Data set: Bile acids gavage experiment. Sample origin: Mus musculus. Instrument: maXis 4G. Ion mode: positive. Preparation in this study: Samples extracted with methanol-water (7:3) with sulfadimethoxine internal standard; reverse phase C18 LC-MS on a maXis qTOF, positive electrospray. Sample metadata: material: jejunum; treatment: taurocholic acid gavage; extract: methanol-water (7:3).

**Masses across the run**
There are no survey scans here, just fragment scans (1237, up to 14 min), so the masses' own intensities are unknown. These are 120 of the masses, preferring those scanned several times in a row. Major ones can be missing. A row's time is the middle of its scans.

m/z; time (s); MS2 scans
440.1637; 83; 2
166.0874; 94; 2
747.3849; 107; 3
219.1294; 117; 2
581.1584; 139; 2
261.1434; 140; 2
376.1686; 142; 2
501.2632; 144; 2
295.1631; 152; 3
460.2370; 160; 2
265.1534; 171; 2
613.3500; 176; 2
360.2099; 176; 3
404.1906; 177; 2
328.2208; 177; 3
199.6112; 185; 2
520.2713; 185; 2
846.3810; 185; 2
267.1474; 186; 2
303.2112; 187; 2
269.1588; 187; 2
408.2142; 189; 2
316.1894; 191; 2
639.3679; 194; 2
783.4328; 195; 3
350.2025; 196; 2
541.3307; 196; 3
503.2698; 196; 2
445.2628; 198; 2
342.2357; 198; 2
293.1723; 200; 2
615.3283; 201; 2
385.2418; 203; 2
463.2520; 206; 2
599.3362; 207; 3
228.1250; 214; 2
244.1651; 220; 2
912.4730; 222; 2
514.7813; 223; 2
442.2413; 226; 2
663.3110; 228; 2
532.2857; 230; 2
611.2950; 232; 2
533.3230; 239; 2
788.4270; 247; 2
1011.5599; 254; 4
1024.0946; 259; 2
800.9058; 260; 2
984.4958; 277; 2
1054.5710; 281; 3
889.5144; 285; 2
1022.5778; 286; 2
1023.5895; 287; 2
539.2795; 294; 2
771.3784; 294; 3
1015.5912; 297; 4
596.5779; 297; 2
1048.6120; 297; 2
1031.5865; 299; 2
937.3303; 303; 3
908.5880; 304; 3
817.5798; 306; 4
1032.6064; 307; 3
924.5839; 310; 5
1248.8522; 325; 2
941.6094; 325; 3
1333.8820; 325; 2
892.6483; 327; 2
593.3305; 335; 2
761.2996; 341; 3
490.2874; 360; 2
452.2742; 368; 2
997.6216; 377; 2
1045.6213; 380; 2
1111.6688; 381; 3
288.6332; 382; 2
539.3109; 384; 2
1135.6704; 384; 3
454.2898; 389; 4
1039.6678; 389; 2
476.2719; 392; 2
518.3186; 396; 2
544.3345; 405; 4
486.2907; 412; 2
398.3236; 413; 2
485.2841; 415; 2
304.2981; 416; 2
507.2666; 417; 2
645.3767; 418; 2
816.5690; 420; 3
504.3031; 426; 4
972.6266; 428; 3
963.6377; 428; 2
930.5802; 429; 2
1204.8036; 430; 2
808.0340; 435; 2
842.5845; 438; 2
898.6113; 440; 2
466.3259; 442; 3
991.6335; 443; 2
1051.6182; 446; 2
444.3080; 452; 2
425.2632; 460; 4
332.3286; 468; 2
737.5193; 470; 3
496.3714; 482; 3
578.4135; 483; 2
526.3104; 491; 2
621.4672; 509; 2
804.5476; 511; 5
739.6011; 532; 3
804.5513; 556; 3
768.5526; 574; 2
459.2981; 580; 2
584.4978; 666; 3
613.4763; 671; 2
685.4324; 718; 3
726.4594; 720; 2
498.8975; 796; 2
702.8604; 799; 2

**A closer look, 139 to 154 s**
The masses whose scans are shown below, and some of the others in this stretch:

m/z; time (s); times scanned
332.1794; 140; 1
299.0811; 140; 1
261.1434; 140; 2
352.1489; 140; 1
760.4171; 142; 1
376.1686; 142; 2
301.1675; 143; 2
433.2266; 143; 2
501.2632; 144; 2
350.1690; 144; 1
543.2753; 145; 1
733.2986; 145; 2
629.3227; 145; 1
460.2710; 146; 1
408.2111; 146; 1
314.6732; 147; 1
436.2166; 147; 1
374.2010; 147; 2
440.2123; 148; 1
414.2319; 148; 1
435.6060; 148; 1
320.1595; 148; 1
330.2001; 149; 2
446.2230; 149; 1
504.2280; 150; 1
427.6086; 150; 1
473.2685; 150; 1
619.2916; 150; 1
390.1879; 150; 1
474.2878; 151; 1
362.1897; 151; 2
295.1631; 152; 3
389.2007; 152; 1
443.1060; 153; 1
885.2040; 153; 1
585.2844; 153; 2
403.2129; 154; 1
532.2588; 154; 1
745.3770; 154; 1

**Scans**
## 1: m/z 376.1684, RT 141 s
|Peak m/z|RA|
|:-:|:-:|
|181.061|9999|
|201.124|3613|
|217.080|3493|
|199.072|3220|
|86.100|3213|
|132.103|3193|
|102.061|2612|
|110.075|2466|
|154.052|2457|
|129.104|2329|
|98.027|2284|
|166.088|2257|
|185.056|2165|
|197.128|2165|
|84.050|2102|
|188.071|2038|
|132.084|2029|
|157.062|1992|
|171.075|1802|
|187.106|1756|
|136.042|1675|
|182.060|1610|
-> Ion formula probably C15H26N3O8+. A better scan would help confirm this.

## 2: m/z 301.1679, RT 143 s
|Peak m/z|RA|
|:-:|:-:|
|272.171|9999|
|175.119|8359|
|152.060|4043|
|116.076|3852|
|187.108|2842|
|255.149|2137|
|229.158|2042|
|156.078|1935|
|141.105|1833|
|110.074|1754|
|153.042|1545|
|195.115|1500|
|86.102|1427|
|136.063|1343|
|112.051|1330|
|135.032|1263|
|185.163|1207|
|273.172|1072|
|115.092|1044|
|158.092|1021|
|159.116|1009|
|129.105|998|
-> By mass alone: 159.116 C12H15+, 158.092 C6H12N3O2+. No confident formula. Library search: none.

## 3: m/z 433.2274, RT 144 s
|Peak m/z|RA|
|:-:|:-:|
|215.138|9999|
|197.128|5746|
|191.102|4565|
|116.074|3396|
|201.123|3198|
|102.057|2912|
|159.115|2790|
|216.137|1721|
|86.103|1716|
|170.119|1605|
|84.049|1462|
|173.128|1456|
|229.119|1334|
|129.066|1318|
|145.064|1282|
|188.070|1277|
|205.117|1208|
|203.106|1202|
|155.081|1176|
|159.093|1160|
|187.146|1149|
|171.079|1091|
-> By mass alone: 129.066 C5H9N2O2+. No confident formula. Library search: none.

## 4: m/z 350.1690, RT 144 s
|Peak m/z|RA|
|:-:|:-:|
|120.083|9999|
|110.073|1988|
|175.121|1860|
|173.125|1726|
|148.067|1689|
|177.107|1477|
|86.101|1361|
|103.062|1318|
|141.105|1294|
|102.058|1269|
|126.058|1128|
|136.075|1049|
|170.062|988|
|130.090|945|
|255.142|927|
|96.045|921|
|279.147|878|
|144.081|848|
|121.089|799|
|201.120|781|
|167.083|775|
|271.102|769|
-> By mass alone: 144.081 C10H10N+, 96.045 C5H6NO+. No confident formula. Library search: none.

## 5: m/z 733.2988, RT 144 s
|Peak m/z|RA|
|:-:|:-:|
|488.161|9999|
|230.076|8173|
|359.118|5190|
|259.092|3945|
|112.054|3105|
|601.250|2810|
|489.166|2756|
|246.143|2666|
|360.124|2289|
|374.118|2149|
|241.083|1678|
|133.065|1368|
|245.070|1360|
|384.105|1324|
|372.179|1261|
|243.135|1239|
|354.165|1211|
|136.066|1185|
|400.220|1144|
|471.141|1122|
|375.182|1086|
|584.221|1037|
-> Ion formula probably C28H45N8O15+.
Annotated peaks:
133.065: C9H9O+
259.092: C10H15N2O6+
584.221: C24H34N5O12+

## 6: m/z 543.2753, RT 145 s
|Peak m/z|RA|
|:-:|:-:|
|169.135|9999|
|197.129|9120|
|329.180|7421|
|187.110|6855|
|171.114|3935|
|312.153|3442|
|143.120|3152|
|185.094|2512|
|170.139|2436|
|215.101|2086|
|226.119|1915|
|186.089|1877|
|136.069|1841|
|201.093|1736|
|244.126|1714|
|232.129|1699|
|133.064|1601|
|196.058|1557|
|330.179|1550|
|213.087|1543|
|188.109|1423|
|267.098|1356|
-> C23H39N6O9+; most likely C23H38N6O9 as [M+H]+. No structure assigned. Likely class: Polypeptides. A better scan would help confirm this.
Annotated peaks:
133.064: C9H9O+
171.114: C8H15N2O2+
197.129: C10H17N2O2+
213.087: C9H13N2O4+
215.101: C7H13N5O3+•
226.119: C10H16N3O3+
232.129: C9H18N3O4+
244.126: C5H18N5O6+

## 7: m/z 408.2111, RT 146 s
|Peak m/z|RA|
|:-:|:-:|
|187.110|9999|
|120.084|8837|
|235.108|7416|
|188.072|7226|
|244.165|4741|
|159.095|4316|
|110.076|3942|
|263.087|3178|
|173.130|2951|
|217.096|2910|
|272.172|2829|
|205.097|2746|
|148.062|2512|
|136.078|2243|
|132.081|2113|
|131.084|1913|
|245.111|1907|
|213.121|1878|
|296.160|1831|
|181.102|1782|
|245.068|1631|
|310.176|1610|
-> Ion formula probably C20H30N3O6+.

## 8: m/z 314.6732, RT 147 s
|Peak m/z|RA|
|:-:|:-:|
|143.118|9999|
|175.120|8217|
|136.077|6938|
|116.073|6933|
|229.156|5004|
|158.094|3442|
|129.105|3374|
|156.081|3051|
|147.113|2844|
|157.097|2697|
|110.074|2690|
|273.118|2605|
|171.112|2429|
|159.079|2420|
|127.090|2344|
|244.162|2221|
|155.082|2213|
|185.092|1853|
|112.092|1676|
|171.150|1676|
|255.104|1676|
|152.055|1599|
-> No confident formula. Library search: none.

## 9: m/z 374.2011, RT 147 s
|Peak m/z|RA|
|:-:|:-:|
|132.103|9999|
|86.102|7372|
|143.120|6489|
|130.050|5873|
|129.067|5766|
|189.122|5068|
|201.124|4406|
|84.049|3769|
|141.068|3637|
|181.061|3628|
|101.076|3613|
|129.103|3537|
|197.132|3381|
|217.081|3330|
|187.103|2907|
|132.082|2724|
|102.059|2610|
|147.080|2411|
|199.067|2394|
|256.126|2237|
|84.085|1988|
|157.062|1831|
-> Ion formula probably C15H28N5O6+.

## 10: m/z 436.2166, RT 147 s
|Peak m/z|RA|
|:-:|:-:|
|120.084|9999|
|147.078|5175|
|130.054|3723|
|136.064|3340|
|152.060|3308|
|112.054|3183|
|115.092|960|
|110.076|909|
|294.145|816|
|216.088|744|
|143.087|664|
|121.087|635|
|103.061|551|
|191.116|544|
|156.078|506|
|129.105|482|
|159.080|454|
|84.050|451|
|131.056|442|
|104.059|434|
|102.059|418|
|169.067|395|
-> Ion formula probably C20H30N5O6+. A better scan would help confirm this. Much of the strong signal is not assigned to this ion.

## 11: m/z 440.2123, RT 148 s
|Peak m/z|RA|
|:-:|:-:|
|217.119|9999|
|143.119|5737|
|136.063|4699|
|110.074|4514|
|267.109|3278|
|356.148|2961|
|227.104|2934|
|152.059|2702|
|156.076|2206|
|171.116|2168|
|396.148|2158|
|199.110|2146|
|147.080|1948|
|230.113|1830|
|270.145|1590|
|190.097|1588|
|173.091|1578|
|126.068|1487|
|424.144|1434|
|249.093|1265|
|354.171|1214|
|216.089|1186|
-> By mass alone: 171.116 C13H15+. No confident formula. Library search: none.

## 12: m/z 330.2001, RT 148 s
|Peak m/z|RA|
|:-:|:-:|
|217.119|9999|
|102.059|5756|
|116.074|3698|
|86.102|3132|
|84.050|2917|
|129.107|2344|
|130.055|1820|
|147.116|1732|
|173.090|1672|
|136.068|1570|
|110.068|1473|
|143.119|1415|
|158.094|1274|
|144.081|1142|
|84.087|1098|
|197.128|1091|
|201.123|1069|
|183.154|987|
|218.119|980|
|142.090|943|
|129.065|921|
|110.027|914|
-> Ion formula probably C15H28N3O5+. Much of the strong signal is not assigned to this ion.

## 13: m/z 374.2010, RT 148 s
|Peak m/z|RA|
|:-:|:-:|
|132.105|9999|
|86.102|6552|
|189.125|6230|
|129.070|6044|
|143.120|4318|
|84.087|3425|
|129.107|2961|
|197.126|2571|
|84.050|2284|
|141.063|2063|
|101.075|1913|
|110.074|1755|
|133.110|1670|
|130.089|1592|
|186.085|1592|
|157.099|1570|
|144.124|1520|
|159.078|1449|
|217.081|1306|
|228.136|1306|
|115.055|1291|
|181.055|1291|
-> By mass alone: 129.070 C10H9+, 115.055 C9H7+. No confident formula. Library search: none.

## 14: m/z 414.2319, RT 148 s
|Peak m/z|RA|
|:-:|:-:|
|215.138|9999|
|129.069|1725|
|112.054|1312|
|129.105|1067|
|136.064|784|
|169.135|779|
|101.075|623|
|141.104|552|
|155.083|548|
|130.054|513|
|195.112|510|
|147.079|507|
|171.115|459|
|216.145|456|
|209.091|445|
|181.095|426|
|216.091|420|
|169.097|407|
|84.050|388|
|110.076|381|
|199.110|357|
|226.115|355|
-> C18H32N5O6+; most likely C18H31N5O6 as [M+H]+. No structure assigned. A better scan would help confirm this.
Annotated peaks:
169.097: C8H13N2O2+
195.112: C10H15N2O2+
216.145: C8H18N5O2+
Possible structures for C18H31N5O6 [M+H]+ (probability):
CC(NC(=O)C(N)CCC(N)=O)C(=O)N1CCCC1C(=O)NC(C(=O)O)C(C)C (in silico): 6%
CC(N)C(=O)NC(CCC(N)=O)C(=O)N1CCCC1C(=O)NC(C(=O)O)C(C)C (in silico): 4%
not listed: 90%

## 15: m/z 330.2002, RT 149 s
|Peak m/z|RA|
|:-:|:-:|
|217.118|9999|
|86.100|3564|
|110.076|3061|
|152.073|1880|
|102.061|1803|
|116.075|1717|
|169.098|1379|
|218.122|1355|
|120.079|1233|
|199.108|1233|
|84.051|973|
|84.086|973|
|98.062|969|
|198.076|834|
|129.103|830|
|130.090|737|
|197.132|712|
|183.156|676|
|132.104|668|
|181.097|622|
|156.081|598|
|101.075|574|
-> Ion formula probably C15H28N3O5+.

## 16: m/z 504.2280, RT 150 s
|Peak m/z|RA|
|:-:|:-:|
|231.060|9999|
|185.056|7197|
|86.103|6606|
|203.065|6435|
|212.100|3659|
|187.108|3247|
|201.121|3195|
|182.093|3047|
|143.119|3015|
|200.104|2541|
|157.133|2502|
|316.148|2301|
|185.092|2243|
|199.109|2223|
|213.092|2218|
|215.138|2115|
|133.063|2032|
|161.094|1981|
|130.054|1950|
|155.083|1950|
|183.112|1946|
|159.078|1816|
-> No confident formula. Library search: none.

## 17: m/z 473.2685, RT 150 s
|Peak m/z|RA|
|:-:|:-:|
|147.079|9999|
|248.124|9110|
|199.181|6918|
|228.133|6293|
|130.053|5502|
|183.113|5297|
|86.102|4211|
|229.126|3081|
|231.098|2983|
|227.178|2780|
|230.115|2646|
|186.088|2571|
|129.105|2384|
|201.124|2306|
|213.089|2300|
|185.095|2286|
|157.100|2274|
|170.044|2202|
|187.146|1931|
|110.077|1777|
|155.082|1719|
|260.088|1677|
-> No confident formula. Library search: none.

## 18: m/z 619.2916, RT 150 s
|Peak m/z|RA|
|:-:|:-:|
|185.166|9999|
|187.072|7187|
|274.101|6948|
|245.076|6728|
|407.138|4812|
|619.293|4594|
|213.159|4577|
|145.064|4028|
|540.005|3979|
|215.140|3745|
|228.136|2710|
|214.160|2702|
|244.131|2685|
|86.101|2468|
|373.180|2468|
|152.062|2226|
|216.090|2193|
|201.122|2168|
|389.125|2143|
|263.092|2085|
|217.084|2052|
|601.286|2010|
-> Losses from the precursor: H2O to 601.286. No confident formula. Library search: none.

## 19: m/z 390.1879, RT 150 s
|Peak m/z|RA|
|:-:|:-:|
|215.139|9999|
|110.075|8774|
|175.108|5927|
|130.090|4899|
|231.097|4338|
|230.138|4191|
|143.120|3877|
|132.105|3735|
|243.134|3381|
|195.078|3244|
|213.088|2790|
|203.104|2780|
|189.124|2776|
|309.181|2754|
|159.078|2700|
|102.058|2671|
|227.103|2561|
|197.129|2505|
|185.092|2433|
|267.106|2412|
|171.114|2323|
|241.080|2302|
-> No confident formula. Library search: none.

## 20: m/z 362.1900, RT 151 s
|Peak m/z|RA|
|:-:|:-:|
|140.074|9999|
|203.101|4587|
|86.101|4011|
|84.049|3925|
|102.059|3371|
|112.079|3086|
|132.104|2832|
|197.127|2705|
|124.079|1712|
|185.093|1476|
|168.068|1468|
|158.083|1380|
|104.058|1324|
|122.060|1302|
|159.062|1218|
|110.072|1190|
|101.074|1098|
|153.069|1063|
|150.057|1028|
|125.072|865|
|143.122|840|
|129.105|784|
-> Composition C15H28N3O7+; not identified further. A better scan would help confirm this. Much of the strong signal is not assigned to this ion.

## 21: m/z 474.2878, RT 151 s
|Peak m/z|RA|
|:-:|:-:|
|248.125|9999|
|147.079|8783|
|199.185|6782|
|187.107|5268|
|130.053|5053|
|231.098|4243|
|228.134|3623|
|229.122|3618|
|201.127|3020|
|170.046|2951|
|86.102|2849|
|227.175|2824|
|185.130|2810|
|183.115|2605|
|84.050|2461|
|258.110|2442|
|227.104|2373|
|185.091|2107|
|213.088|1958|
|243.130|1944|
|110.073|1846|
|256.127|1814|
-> No confident formula. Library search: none.

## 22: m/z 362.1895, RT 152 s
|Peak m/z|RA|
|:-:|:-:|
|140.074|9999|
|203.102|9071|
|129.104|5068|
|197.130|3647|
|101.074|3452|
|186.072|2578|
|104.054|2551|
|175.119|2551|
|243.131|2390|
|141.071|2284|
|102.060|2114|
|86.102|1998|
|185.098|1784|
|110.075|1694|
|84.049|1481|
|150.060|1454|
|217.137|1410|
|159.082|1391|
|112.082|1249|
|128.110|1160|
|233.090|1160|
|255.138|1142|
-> Composition C15H28N3O7+; not identified further. A better scan would help confirm this. Much of the strong signal is not assigned to this ion.

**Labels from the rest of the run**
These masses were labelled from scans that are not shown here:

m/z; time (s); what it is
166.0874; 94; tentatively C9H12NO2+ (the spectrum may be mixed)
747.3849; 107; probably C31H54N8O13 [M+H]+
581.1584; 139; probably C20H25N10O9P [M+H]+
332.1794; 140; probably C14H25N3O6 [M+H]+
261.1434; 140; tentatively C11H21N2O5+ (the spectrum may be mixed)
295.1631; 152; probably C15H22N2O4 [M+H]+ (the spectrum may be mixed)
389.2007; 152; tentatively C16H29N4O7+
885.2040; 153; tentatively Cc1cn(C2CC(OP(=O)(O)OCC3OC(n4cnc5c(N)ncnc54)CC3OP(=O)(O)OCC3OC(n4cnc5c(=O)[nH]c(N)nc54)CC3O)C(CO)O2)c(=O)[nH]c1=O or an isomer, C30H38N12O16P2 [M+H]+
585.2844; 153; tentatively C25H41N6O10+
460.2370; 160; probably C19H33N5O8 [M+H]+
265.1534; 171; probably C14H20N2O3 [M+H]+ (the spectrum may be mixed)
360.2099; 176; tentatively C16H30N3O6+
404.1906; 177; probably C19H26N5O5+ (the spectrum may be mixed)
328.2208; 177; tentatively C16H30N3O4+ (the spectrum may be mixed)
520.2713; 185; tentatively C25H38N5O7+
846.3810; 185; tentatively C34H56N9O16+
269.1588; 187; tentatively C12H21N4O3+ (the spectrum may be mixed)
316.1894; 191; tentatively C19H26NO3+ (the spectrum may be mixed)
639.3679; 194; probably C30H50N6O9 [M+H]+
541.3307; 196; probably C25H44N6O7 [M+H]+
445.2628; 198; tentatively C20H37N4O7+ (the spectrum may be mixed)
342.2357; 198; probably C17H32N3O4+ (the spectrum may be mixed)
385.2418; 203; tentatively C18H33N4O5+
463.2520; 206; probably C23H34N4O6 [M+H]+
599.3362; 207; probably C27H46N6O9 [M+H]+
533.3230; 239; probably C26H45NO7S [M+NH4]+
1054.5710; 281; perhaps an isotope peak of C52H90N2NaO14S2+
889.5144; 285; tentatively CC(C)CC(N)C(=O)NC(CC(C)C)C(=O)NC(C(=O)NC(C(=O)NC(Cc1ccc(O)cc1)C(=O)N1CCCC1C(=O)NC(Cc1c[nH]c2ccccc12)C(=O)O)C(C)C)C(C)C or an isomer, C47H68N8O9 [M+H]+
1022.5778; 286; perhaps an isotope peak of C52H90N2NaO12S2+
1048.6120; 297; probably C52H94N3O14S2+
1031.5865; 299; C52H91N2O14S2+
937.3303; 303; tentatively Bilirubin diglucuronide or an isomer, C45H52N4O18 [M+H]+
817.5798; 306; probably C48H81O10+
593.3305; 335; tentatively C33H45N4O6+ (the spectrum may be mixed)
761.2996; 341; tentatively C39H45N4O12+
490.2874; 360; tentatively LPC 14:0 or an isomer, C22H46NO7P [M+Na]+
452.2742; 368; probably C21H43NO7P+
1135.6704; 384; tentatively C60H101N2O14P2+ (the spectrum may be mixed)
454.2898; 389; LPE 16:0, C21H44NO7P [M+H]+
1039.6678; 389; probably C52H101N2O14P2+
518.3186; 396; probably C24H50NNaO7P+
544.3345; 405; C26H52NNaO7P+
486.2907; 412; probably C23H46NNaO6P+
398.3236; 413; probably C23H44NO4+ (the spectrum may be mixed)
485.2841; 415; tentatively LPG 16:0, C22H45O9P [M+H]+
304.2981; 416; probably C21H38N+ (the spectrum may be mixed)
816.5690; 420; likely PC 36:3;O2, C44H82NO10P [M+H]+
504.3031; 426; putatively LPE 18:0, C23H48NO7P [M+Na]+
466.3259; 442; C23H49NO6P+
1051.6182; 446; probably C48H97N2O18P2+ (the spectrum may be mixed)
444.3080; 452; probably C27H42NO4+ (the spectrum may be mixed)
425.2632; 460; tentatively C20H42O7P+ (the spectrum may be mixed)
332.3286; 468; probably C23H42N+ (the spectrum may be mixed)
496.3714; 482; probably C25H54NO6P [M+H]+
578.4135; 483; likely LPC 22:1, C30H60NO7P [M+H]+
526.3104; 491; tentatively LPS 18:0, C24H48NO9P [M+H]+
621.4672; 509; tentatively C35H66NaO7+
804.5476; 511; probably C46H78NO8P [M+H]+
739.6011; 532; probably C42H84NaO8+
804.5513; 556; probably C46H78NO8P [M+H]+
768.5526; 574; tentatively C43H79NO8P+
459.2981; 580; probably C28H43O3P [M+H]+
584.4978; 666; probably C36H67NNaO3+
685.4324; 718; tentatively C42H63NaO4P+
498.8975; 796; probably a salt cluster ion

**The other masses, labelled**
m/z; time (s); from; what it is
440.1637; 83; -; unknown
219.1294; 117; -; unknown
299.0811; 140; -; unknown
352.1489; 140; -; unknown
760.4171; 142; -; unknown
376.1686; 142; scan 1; tentatively C15H26N3O8+
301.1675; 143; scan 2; unknown
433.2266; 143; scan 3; unknown
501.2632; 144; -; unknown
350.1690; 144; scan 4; unknown
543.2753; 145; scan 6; probably C23H38N6O9 [M+H]+
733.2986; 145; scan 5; tentatively C28H45N8O15+
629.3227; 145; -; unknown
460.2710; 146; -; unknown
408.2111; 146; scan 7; tentatively C20H30N3O6+
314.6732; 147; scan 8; unknown
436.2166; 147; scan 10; tentatively C20H30N5O6+ (the spectrum may be mixed)
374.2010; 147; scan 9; tentatively C15H28N5O6+
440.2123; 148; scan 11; unknown
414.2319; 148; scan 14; probably C18H31N5O6 [M+H]+
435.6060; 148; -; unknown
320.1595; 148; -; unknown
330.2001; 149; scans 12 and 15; tentatively C15H28N3O5+ (the spectrum may be mixed)
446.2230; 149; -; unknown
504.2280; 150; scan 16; unknown
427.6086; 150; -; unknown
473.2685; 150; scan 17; unknown
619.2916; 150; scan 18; unknown
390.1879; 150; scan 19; unknown
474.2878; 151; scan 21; unknown
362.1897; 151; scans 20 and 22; probably C15H28N3O7+ (the spectrum may be mixed)
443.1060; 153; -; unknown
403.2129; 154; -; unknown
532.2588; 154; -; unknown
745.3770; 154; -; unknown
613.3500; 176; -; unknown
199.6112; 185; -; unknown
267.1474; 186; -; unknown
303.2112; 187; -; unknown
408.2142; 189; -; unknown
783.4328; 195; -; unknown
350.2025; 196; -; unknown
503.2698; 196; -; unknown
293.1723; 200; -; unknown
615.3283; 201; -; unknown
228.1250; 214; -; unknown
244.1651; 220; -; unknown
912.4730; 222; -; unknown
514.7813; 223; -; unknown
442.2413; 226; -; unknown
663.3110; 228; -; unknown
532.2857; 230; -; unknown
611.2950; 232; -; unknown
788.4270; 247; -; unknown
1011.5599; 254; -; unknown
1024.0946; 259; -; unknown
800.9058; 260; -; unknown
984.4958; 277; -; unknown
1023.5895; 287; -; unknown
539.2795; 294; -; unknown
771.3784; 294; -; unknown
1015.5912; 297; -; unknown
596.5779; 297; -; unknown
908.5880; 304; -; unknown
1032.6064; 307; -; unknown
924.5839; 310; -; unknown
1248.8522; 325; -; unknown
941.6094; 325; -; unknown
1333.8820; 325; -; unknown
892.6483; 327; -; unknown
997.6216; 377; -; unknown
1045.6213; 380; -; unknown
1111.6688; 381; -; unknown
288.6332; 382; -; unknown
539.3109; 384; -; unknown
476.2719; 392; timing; probably [M+Na]+ of the molecule that gives 454.2898 (LPE 16:0)
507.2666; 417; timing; probably [M+Na]+ of the molecule that gives 485.2841 (tentatively LPG 16:0)
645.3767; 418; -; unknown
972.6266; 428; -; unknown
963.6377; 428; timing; probably [2M+H]+ of the molecule that gives 504.3031 (putatively LPE 18:0)
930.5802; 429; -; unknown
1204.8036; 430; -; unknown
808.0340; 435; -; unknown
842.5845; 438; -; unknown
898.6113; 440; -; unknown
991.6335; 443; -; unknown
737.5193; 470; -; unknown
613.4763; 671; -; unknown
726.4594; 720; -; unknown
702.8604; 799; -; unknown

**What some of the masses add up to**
- At 389 s, 2 masses probably come from one molecule, LPE 16:0 (C21H44NO7P): 454.2898 [M+H]+ and 476.2719 [M+Na]+.
- At 415 s, 2 masses probably come from one molecule, tentatively LPG 16:0 (C22H45O9P): 485.2841 [M+H]+ and 507.2666 [M+Na]+.
- At 426 s, 2 masses probably come from one molecule, putatively LPE 18:0 (C23H48NO7P): 504.3031 [M+Na]+ and 963.6377 [2M+H]+.